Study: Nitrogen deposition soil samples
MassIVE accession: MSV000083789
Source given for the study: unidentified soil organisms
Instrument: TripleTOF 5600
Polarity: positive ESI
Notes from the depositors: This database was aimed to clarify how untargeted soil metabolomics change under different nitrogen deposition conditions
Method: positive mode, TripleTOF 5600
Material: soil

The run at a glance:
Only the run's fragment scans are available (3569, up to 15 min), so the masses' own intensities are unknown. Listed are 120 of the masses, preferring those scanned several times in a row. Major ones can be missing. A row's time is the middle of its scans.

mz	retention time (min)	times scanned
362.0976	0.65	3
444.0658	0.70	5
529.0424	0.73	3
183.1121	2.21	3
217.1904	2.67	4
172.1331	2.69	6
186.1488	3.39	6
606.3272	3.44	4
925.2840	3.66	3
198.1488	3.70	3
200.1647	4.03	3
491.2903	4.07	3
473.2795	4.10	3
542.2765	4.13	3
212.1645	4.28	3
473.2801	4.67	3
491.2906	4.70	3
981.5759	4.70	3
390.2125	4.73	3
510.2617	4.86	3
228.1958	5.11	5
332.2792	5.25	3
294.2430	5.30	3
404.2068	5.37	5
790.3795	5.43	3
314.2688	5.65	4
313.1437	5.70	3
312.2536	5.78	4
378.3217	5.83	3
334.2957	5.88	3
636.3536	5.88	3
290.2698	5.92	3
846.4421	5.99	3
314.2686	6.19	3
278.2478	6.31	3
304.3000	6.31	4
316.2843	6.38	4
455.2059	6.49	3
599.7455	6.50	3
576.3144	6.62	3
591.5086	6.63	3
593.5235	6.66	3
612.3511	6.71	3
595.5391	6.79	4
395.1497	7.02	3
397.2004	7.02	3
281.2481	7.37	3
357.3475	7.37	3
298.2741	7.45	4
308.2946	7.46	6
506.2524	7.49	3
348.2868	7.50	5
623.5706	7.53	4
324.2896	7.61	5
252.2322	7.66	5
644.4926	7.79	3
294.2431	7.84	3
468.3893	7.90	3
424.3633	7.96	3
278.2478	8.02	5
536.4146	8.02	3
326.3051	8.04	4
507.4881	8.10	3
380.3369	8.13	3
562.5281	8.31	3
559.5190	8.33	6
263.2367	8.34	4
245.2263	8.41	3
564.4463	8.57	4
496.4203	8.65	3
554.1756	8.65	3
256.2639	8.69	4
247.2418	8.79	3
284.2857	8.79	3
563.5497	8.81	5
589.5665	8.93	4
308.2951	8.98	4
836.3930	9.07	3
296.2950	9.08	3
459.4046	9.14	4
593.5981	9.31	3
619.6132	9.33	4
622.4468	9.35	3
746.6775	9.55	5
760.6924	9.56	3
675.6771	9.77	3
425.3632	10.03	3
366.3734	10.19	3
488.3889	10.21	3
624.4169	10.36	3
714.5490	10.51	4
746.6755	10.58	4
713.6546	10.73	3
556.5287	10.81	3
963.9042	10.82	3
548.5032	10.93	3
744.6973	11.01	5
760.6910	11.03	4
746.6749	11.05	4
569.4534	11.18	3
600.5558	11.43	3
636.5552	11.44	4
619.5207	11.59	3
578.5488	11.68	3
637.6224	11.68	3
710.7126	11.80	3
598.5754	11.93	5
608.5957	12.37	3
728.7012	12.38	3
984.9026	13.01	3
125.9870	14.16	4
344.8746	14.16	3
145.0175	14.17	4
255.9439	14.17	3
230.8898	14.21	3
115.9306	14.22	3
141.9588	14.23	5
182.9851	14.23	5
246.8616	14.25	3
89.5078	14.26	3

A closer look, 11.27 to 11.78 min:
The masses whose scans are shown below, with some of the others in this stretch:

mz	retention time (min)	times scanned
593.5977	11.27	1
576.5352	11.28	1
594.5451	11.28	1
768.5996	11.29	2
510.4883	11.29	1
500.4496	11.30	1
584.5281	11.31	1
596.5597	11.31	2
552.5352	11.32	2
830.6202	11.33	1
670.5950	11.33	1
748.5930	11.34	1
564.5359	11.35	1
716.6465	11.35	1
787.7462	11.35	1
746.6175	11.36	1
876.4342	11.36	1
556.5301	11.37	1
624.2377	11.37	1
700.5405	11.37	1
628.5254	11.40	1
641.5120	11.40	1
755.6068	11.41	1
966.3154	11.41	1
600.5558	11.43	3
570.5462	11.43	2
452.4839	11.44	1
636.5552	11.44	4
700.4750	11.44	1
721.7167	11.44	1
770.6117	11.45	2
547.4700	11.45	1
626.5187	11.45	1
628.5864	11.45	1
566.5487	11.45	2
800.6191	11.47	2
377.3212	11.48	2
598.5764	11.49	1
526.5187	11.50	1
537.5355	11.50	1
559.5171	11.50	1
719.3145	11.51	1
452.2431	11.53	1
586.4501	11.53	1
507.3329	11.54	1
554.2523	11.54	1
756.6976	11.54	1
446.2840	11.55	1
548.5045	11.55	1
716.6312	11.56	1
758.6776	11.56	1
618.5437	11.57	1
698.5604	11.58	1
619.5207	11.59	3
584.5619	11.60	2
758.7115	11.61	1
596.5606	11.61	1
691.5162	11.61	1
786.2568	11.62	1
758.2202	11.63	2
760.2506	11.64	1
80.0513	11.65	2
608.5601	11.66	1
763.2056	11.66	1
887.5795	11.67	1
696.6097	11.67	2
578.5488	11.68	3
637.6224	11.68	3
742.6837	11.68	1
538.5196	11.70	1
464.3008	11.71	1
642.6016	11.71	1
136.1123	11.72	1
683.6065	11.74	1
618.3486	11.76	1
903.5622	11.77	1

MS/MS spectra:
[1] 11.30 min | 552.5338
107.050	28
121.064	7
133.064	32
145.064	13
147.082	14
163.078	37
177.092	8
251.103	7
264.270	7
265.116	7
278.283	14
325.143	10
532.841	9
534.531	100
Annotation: Ion formula C35H70NO3+; adduct and structure open. This scan alone may not settle the call.

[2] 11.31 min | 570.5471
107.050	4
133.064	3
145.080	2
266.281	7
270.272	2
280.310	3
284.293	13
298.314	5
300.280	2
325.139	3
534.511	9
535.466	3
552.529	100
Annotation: Likely formula C35H71NO4 ([M+H]+, ion C35H72NO4+). Class: Sphingolipids.
Fragment ions: m/z 284.293 C18H38NO+ | m/z 552.529 C35H70NO3+

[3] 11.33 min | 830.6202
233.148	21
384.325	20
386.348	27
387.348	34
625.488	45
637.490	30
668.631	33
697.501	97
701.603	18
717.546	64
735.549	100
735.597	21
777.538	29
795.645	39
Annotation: No annotation.

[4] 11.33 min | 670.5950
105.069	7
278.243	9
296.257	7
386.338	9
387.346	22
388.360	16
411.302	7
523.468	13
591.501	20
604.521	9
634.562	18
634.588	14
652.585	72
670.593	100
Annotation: Tentative composition C40H80NO6+. This scan alone may not settle the call.
Fragment ions: m/z 105.069 C8H9+ | m/z 296.257 C18H34NO2+ | m/z 387.346 C23H47O4+ | m/z 523.468 C33H63O4+ | m/z 652.585 C40H78NO5+ | m/z 670.593 C40H80NO6+ precursor

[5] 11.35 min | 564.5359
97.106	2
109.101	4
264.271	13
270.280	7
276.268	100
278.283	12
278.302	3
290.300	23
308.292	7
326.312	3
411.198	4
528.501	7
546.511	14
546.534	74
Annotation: A weak lead: Cer 36:2;O2, C36H69NO3, [M+H]+. This scan alone may not settle the call.
Fragment ions: m/z 109.101 C8H13+ | m/z 264.271 C18H34N+ | m/z 270.280 C17H36NO+ | m/z 276.268 C19H34N+ | m/z 278.283 C19H36N+ | m/z 308.292 C20H38NO+

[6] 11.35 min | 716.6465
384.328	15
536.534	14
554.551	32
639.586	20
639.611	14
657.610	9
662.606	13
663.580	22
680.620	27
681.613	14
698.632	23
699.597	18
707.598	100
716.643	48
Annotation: Mass differences fit H2O to 698.632, H2O + NH3 to 681.613, 2 H2O to 680.620.

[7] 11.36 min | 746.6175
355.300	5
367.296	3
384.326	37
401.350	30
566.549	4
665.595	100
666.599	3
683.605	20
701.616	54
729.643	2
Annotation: Candidate ion formulas, none certain: C42H84NO9+ 0.30.

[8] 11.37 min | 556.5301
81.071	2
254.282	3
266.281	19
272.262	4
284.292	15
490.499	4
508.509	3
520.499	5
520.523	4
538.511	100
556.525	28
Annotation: Ion formula C34H70NO4+; adduct and structure open. This scan alone may not settle the call.

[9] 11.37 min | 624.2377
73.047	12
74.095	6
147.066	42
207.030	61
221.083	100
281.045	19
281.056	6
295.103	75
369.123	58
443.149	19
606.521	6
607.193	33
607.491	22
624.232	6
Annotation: Likely siloxane background ion.

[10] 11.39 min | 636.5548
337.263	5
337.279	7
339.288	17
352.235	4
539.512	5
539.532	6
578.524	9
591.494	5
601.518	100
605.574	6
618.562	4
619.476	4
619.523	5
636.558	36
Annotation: Likely formula C39H70O5 ([M+NH4]+, ion C39H74NO5+).
Fragment ions: m/z 339.288 C21H39O3+ | m/z 539.512 C38H67O+ | m/z 591.494 C37H67O5+ | m/z 601.518 C39H69O4+ | m/z 619.523 C39H71O5+ | m/z 636.558 C39H74NO5+ precursor

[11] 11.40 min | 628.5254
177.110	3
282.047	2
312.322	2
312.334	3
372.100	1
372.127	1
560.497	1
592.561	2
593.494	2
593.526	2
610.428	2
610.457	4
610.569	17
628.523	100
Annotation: Tentative composition C38H71NNaO4+. Another ion of the same compound would help confirm this.

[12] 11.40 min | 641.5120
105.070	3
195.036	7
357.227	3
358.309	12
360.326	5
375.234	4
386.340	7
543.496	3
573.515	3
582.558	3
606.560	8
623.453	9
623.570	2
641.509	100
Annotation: Elutes with scan 10, and the two masses fit one molecule, C39H70O5, as [M+NH4]+ there and [M+Na]+ here. So this ion is probably C39H70NaO5+.

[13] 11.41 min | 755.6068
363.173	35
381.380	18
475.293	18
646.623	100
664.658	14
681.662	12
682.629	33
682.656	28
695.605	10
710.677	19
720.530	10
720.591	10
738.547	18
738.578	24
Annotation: Mass differences fit NH3 to 738.578. Candidate ion formulas, none certain: C43H84N2O6P+ 0.09.

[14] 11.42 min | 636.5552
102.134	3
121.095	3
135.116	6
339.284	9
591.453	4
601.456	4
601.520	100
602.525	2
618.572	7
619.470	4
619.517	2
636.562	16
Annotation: Likely formula C39H70O5 ([M+NH4]+, ion C39H74NO5+).
Fragment ions: m/z 135.116 C10H15+ | m/z 601.520 C39H69O4+ | m/z 636.562 C39H74NO5+ precursor

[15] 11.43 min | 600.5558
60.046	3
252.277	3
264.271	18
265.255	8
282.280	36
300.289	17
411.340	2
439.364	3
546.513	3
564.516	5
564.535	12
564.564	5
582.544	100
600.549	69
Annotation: Likely formula C36H73NO5 ([M+H]+, ion C36H74NO5+).
Fragment ions: m/z 264.271 C18H34N+ | m/z 265.255 C18H33O+ | m/z 282.280 C18H36NO+ | m/z 300.289 C18H38NO2+ | m/z 564.535 C36H70NO3+ | m/z 582.544 C36H72NO4+ | m/z 600.549 C36H74NO5+ precursor

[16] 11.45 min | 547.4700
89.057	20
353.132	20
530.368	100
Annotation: Ion formula C33H64NaO4+; adduct and structure open. Another ion of the same compound would help confirm this.

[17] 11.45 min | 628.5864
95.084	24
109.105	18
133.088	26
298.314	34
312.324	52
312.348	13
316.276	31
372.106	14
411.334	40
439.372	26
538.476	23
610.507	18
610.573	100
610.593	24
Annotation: A weak lead: Cer 38:0;O4, C38H77NO5, [M+H]+.

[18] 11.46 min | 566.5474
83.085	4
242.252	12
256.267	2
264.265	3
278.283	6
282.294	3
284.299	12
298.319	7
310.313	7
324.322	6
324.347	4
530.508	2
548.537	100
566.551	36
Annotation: Likely formula C36H71NO3 ([M+H]+, ion C36H72NO3+). Class: Sphingolipids.
Fragment ions: m/z 83.085 C6H11+ | m/z 278.283 C19H36N+ | m/z 310.313 C20H40NO+ | m/z 548.537 C36H70NO2+ | m/z 566.551 C36H72NO3+ precursor

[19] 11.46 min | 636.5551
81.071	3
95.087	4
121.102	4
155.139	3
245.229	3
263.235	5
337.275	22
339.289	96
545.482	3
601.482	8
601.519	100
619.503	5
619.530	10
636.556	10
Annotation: The fragments point to diacylglycerol: DG 18:1_18:2, C39H70O5, [M+NH4]+. Double-bond positions are not determined.
Fragment ions: m/z 263.235 C18H31O+ | m/z 337.275 C21H37O3+ | m/z 339.289 C21H39O3+ | m/z 601.519 C39H69O4+ | m/z 619.530 C39H71O5+ | m/z 636.556 C39H74NO5+ precursor

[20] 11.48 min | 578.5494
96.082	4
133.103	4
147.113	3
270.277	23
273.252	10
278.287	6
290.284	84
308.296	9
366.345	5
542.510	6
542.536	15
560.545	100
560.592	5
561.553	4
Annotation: Likely the lipid Cer 37:2;O2 (C37H71NO3, [M+H]+). This scan alone may not settle the call.
Fragment ions: m/z 96.082 C6H10N+ | m/z 270.277 C17H36NO+ | m/z 290.284 C20H36N+ | m/z 308.296 C20H38NO+ | m/z 560.545 C37H70NO2+

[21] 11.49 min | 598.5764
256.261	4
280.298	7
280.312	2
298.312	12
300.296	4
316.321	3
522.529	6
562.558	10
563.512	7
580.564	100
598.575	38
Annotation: A weak lead: Cer 37:0;O3, C37H75NO4, [M+H]+.
Fragment ions: m/z 280.298 C19H38N+ | m/z 298.312 C19H40NO+ | m/z 522.529 C34H68NO2+ | m/z 562.558 C37H72NO2+ | m/z 580.564 C37H74NO3+ | m/z 598.575 C37H76NO4+ precursor

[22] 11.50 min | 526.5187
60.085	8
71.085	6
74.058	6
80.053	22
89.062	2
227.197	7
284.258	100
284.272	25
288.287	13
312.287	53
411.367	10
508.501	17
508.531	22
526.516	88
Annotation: Tentative composition C33H68NO3+.
Fragment ions: m/z 71.085 C5H11+ | m/z 284.258 C17H34NO2+ | m/z 288.287 C17H38NO2+ | m/z 312.287 C19H38NO2+ | m/z 526.516 C33H68NO3+ precursor

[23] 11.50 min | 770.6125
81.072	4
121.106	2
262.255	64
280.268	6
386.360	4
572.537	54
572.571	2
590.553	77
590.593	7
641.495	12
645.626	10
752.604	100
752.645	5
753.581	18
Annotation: Likely formula C44H83NO9 ([M+H]+, ion C44H84NO9+). Class: Sphingolipids.
Fragment ions: m/z 262.255 C18H32N+ | m/z 572.537 C38H70NO2+ | m/z 590.553 C38H72NO3+ | m/z 641.495 C37H69O8+ | m/z 752.604 C44H82NO8+ | m/z 753.581 C44H81O9+

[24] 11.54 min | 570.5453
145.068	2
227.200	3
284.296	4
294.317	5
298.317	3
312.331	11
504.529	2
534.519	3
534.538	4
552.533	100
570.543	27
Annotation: Likely formula C35H71NO4 ([M+H]+, ion C35H72NO4+). Class: Sphingolipids.
Fragment ions: m/z 284.296 C18H38NO+ | m/z 294.317 C20H40N+ | m/z 552.533 C35H70NO3+ | m/z 570.543 C35H72NO4+ precursor

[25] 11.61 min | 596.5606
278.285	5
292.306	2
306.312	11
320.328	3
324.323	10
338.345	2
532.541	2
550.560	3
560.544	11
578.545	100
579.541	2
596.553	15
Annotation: [M+H]+ of Cer 37:1;O3, C37H73NO4.
Fragment ions: m/z 278.285 C19H36N+ | m/z 324.323 C21H42NO+ | m/z 560.544 C37H70NO2+ | m/z 578.545 C37H72NO3+

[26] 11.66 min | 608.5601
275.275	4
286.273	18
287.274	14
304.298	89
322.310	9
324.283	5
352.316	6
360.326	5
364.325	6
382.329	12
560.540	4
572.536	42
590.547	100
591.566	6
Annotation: Ion formula C38H74NO4+; adduct and structure open.
Fragment ions: m/z 275.275 C20H35+ | m/z 286.273 C17H36NO2+ | m/z 287.274 C21H35+ | m/z 304.298 C21H38N+ | m/z 322.310 C21H40NO+ | m/z 382.329 C23H44NO3+ | m/z 560.540 C37H70NO2+ | m/z 572.536 C38H70NO2+ | m/z 590.547 C38H72NO3+

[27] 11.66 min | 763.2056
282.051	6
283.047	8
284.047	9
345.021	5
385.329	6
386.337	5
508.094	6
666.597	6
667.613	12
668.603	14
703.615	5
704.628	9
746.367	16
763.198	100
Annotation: Tentative composition C33H40NaO19+.

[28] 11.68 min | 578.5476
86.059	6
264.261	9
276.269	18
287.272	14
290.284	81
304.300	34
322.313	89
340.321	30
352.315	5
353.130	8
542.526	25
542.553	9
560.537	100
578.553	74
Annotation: Likely formula C37H71NO3 ([M+H]+, ion C37H72NO3+).
Fragment ions: m/z 86.059 C4H8NO+ | m/z 276.269 C19H34N+ | m/z 287.272 C21H35+ | m/z 290.284 C20H36N+ | m/z 304.300 C21H38N+ | m/z 322.313 C21H40NO+ | m/z 340.321 C21H42NO2+ | m/z 542.526 C37H68NO+ | m/z 560.537 C37H70NO2+ | m/z 578.553 C37H72NO3+ precursor

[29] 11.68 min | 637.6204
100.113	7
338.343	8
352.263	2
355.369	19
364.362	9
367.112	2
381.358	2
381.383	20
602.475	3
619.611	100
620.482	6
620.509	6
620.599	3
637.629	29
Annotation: Likely formula C40H80N2O3 ([M+H]+, ion C40H81N2O3+).
Candidates for C40H80N2O3 [M+H]+, with the chance of each: CCCCCCCCCCCCCCCC(=O)NCCCCCCNC(=O)CCCCCCCCCCC(O)CCCCCC (in silico): 6% | CCCCCCCCCCCCCCCC(=O)NCCCCCCNC(=O)CC(O)CCCCCCCCCCCCCCC (in silico): 4% | other: 90%
Fragment ions: m/z 100.113 C6H14N+ | m/z 338.343 C22H44NO+ | m/z 355.369 C22H47N2O+ | m/z 381.383 C24H49N2O+ | m/z 619.611 C40H79N2O2+ | m/z 637.629 C40H81N2O3+ precursor

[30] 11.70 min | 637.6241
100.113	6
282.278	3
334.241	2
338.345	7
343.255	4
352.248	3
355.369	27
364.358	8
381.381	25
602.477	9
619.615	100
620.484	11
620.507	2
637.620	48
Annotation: Tentatively N'-(12-hydroxyoctadecyl)-N-octadecylbutanediamide, CCCCCCCCCCCCCCCCCCNC(=O)CCC(=O)NCCCCCCCCCCCC(O)CCCCCC or a related isomer (C40H80N2O3, [M+H]+). This scan alone may not settle the call.
Fragment ions: m/z 100.113 C6H14N+ | m/z 338.345 C22H44NO+ | m/z 355.369 C22H47N2O+ | m/z 364.358 C24H46NO+ | m/z 381.381 C24H49N2O+ | m/z 619.615 C40H79N2O2+ | m/z 637.620 C40H81N2O3+ precursor

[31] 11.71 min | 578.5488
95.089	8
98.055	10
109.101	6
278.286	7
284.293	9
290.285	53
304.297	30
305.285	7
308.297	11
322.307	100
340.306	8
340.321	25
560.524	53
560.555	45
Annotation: Likely formula C37H71NO3 ([M+H]+, ion C37H72NO3+).
Fragment ions: m/z 109.101 C8H13+ | m/z 278.286 C19H36N+ | m/z 284.293 C18H38NO+ | m/z 290.285 C20H36N+ | m/z 304.297 C21H38N+ | m/z 305.285 C21H37O+ | m/z 308.297 C20H38NO+ | m/z 322.307 C21H40NO+ | m/z 340.321 C21H42NO2+

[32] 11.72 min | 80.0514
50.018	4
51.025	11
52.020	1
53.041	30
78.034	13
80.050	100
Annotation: Ion formula C5H6N+; adduct and structure open.

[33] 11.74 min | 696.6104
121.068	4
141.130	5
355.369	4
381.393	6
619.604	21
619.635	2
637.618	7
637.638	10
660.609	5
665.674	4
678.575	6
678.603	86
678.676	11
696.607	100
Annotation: Likely formula C42H81NO6 ([M+H]+, ion C42H82NO6+).
Fragment ions: m/z 619.604 C41H79O3+ | m/z 637.618 C41H81O4+ | m/z 678.603 C42H80NO5+ | m/z 696.607 C42H82NO6+ precursor

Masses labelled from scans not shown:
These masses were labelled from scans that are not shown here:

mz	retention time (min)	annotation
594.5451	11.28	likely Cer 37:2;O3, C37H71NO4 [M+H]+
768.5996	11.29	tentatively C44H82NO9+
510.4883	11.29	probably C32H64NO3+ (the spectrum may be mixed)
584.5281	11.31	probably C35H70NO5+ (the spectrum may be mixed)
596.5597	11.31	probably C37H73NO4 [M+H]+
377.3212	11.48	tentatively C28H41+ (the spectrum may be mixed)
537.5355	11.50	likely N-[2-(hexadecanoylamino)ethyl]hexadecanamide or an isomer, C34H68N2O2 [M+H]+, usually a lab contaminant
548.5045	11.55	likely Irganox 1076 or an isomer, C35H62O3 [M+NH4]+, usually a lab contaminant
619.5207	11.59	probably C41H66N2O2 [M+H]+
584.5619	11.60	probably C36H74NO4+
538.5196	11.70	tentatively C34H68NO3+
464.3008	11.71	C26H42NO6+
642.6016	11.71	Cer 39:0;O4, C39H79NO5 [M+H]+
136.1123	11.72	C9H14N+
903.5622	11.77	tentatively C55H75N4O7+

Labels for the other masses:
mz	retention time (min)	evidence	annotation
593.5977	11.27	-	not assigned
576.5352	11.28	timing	probably [M+H-H2O]+ of the molecule that gives 594.5451 (likely Cer 37:2;O3)
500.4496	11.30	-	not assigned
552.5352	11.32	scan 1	probably C35H70NO3+
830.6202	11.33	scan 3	not assigned
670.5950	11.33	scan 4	tentatively C40H80NO6+
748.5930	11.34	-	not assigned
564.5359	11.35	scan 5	tentatively Cer 36:2;O2, C36H69NO3 [M+H]+
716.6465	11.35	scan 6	not assigned
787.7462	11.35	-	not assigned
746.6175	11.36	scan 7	not assigned
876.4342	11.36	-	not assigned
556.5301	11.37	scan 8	probably C34H70NO4+
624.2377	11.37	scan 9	probably a siloxane background ion
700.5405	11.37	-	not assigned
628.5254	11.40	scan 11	tentatively C38H71NNaO4+
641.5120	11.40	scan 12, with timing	probably [M+Na]+ of the molecule that gives 636.5552 (DG 18:1_18:2)
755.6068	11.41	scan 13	not assigned
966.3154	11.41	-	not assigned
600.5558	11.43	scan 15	probably C36H73NO5 [M+H]+
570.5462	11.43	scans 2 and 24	probably C35H71NO4 [M+H]+
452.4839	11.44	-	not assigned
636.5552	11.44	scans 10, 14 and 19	DG 18:1_18:2, C39H70O5 [M+NH4]+
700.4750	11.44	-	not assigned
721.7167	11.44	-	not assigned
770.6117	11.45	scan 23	probably C44H83NO9 [M+H]+
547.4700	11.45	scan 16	probably C33H64NaO4+
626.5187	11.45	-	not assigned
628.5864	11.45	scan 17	tentatively Cer 38:0;O4, C38H77NO5 [M+H]+
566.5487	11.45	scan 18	probably C36H71NO3 [M+H]+
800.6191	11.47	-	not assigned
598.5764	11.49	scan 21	tentatively Cer 37:0;O3, C37H75NO4 [M+H]+
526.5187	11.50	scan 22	tentatively C33H68NO3+
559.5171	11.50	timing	probably [M+Na]+ of the molecule that gives 537.5355 (likely N-[2-(hexadecanoylamino)ethyl]hexadecanamide or an isomer), usually a lab contaminant
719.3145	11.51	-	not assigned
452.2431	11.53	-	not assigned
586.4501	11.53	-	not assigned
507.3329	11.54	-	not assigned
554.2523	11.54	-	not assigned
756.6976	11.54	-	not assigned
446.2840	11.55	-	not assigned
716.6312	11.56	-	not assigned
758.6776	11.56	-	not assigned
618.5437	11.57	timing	probably [M+Na]+ of the molecule that gives 596.5606 (Cer 37:1;O3)
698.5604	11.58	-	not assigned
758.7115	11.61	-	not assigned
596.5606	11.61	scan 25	Cer 37:1;O3, C37H73NO4 [M+H]+
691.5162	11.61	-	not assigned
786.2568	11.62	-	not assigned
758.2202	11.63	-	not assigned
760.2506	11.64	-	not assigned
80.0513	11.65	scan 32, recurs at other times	probably C5H6N+ (perhaps background, or a peak's tail)
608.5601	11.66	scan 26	C38H74NO4+
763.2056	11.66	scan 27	tentatively C33H40NaO19+
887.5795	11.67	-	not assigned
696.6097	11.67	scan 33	probably C42H81NO6 [M+H]+
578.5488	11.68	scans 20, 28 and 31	likely Cer 37:2;O2, C37H71NO3 [M+H]+
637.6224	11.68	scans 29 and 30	tentatively N'-(12-hydroxyoctadecyl)-N-octadecylbutanediamide or an isomer, C40H80N2O3 [M+H]+
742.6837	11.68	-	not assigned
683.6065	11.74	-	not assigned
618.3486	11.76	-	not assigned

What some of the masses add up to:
- At 11.28 min, 2 masses probably come from one molecule, likely Cer 37:2;O3 (C37H71NO4): 594.5451 [M+H]+ and 576.5352 [M+H-H2O]+.
- At 11.44 min, 2 masses probably come from one molecule, DG 18:1_18:2 (C39H70O5): 636.5552 [M+NH4]+ and 641.5120 [M+Na]+.
- At 11.50 min, 2 masses probably come from one molecule, likely N-[2-(hexadecanoylamino)ethyl]hexadecanamide or an isomer (C34H68N2O2), usually a lab contaminant: 537.5355 [M+H]+ and 559.5171 [M+Na]+.
- At 11.61 min, 2 masses probably come from one molecule, Cer 37:1;O3 (C37H73NO4): 596.5606 [M+H]+ and 618.5437 [M+Na]+.